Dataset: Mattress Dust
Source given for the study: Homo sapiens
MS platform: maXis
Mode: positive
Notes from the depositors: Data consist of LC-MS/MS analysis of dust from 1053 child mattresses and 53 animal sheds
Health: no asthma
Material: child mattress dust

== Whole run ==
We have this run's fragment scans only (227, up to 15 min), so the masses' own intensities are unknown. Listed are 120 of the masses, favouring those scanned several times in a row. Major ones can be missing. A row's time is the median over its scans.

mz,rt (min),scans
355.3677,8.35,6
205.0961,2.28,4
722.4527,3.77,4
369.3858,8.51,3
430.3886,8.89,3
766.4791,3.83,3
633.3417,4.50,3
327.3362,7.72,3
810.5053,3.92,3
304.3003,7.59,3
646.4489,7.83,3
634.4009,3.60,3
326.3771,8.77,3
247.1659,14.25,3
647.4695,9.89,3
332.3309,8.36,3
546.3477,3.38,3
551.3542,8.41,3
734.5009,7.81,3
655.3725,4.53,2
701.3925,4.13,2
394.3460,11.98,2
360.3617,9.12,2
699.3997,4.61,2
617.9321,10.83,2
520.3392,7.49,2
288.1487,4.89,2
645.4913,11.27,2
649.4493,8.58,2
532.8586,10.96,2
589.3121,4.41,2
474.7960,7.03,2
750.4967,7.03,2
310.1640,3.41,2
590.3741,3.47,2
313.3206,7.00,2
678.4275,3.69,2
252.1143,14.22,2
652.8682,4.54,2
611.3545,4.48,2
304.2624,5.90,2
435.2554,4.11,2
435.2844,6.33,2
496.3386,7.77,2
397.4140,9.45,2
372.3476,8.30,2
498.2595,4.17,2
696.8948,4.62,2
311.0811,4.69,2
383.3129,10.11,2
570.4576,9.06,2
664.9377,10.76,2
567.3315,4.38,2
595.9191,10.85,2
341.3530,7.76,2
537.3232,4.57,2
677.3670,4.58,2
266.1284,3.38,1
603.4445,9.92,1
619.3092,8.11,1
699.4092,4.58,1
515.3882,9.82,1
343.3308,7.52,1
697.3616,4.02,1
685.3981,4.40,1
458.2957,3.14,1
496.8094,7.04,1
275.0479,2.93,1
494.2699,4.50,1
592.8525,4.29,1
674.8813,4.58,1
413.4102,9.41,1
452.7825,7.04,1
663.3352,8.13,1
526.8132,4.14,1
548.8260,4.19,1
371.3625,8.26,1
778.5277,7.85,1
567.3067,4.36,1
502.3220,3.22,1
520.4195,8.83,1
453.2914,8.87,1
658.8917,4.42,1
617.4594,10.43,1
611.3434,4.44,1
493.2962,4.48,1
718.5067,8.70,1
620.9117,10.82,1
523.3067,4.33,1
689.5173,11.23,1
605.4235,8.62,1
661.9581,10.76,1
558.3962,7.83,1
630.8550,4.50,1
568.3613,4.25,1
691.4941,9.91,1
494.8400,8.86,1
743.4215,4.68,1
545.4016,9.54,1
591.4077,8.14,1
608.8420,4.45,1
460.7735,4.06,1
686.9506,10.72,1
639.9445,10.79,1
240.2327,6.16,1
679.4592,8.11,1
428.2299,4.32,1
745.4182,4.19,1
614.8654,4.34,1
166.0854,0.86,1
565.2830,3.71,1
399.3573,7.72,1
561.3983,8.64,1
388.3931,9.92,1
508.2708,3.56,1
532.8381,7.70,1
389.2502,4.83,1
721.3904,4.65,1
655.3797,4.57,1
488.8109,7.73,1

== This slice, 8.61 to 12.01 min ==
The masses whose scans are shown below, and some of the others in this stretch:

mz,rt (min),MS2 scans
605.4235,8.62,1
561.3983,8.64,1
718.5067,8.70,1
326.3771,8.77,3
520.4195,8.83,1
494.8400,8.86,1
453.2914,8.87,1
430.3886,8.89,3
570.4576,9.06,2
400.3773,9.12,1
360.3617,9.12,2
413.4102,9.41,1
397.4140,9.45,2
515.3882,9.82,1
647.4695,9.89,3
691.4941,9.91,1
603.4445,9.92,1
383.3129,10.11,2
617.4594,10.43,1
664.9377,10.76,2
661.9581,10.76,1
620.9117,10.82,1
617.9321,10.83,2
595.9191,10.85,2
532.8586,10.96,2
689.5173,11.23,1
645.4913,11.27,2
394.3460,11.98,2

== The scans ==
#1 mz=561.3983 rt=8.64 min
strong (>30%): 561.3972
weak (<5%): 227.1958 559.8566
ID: Ion formula probably C28H58NaO9+. A better scan would help confirm this.

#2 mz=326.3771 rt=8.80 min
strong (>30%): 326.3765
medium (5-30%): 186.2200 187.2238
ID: [M]+ of C22H48N: Didecyl-dimethylammonium, CCCCCCCCCC[N+](C)(C)CCCCCCCCCC, or an isomer much like it. Class: Organonitrogen compounds.
Peak assignments: 326.3765 C22H48N+ precursor; 186.2200 C12H28N+

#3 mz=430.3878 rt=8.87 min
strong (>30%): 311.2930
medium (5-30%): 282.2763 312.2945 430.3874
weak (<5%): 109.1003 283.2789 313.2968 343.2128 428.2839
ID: Tentatively bis(2-hydroxyethyl)-methyl-(2-octadecanoyloxyethyl)azanium, CCCCCCCCCCCCCCCCCC(=O)OCC[N+](C)(CCO)CCO or a related isomer (C25H52NO4, [M]+).
Peak assignments: 430.3874 C25H52NO4+ precursor; 311.2930 C20H39O2+; 282.2763 C18H36NO+

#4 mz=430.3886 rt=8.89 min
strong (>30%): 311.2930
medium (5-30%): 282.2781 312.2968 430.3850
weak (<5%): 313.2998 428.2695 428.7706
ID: Tentatively bis(2-hydroxyethyl)-methyl-(2-octadecanoyloxyethyl)azanium, CCCCCCCCCCCCCCCCCC(=O)OCC[N+](C)(CCO)CCO or a related isomer (C25H52NO4, [M]+).
Peak assignments: 430.3850 C25H52NO4+ precursor; 311.2930 C20H39O2+; 282.2781 C18H36NO+

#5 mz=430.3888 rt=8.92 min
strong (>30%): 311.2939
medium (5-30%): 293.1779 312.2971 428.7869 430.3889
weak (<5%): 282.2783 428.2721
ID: Tentatively bis(2-hydroxyethyl)-methyl-(2-octadecanoyloxyethyl)azanium, CCCCCCCCCCCCCCCCCC(=O)OCC[N+](C)(CCO)CCO or a related isomer (C25H52NO4, [M]+). A better scan would help confirm this.
Peak assignments: 430.3889 C25H52NO4+ precursor; 311.2939 C20H39O2+; 282.2783 C18H36NO+

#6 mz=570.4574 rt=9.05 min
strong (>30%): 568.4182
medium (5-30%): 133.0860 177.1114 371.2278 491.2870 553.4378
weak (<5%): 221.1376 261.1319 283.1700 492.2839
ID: Ion C29H64NO9+, likely [M+NH4]+ of C29H60O9; structure open. Much of the strong signal is not assigned to this ion.

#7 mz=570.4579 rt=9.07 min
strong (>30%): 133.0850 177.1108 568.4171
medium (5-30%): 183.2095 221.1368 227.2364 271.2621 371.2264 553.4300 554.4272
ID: Ion C29H64NO9+, likely [M+NH4]+ of C29H60O9; structure open. Class: Organooxygen compounds.
Chance of each structure for C29H60O9 [M+NH4]+: CCCCCCCCCCCCCOCCOCCOCCOCCOCCOCCOCCOCCO: 0.19; CC(C)CCCCCCCCCCOCCOCCOCCOCCOCCOCCOCCOCCO: 0.05; none of these: 0.76
Peak assignments: 554.4272 C28H60NO9+ loss of CH4; 553.4300 C29H61O9+ loss of NH3; 371.2264 C16H35O9+; 271.2621 C17H35O2+; 227.2364 C15H31O+; 221.1368 C10H21O5+; 183.2095 C13H27+; 177.1108 C8H17O4+; 133.0850 C6H13O3+

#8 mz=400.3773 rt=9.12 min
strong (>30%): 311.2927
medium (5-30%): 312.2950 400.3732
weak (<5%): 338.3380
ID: Ion formula probably C24H50NO3+.
Peak assignments: 338.3380 C22H44NO+ loss of C2H6O2; 311.2927 C20H39O2+ loss of C4H11NO

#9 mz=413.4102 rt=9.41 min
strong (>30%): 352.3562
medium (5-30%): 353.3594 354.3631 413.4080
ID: Ion formula C25H53N2O2+; adduct and structure open.
Peak assignments: 413.4080 C25H53N2O2+ precursor; 352.3562 C23H46NO+ loss of C2H7NO

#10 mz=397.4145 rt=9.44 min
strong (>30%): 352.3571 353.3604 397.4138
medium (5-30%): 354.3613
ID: Ion C25H53N2O+, likely [M+H]+ of C25H52N2O; structure open. Class: Fatty Acyls.
Chance of each structure for C25H52N2O [M+H]+: N-[3-(dimethylamino)propyl]icosanamide, CCCCCCCCCCCCCCCCCCCC(=O)NCCCN(C)C: 0.48; none of these: 0.52
Peak assignments: 397.4138 C25H53N2O+ precursor; 352.3571 C23H46NO+ loss of C2H7N

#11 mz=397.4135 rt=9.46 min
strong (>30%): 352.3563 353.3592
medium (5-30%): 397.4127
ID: Ion C25H53N2O+, likely [M+H]+ of C25H52N2O; structure open. Class: Fatty Acyls.
Chance of each structure for C25H52N2O [M+H]+: N-[3-(dimethylamino)propyl]icosanamide, CCCCCCCCCCCCCCCCCCCC(=O)NCCCN(C)C: 0.48; none of these: 0.52
Peak assignments: 397.4127 C25H53N2O+ precursor; 352.3563 C23H46NO+ loss of C2H7N

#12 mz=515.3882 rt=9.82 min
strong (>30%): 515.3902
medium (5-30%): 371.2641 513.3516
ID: Ion formula probably C27H56NaO7+. Another ion of the same compound would help confirm this.

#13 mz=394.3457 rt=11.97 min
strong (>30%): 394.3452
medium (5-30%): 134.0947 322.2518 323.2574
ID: [M+H]+ of C28H43N, probably DODPA, CC(C)(C)CC(C)(C)c1ccc(Nc2ccc(C(C)(C)CC(C)(C)C)cc2)cc1.
Chance of each structure for C28H43N [M+H]+: DODPA, CC(C)(C)CC(C)(C)c1ccc(Nc2ccc(C(C)(C)CC(C)(C)C)cc2)cc1: 0.71; CCCCCC(C)(C)c1ccc(Nc2ccc(C(C)(C)CCCCC)cc2)cc1: 0.12; CCC(C)(C)C(C)(C)c1ccc(Nc2ccc(C(C)(C)C(C)(C)CC)cc2)cc1: 0.04; none of these: 0.13
Peak assignments: 394.3452 C28H44N+ precursor; 322.2518 C23H32N+ from *C(C)(C)c1ccc(Nc2ccc(C(C)(C)CC(C)(C)C)cc2)cc1; 134.0947 C9H12N+

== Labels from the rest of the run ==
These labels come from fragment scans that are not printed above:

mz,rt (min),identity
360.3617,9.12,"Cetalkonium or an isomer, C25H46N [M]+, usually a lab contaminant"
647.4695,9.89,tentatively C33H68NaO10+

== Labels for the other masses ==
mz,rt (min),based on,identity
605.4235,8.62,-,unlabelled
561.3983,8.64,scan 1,tentatively C28H58NaO9+
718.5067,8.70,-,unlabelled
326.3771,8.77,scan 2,"Didecyl-dimethylammonium or an isomer, C22H48N [M]+, usually a lab contaminant"
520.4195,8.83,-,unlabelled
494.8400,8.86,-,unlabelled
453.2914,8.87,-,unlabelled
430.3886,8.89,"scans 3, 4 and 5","tentatively bis(2-hydroxyethyl)-methyl-(2-octadecanoyloxyethyl)azanium or an isomer, C25H52NO4 [M]+, usually a lab contaminant"
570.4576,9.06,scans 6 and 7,probably C29H60O9 [M+NH4]+ (the spectrum may be mixed)
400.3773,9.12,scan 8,tentatively C24H50NO3+
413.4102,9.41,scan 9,C25H53N2O2+
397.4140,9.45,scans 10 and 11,probably C25H52N2O [M+H]+
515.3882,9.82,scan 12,tentatively C27H56NaO7+
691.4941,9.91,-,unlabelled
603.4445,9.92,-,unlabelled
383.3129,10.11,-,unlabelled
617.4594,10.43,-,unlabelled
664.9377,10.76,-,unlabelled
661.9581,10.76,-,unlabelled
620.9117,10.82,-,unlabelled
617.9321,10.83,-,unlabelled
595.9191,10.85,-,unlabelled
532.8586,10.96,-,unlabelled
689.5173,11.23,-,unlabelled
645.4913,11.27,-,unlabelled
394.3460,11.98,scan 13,"likely DODPA, C28H43N [M+H]+, usually a lab contaminant"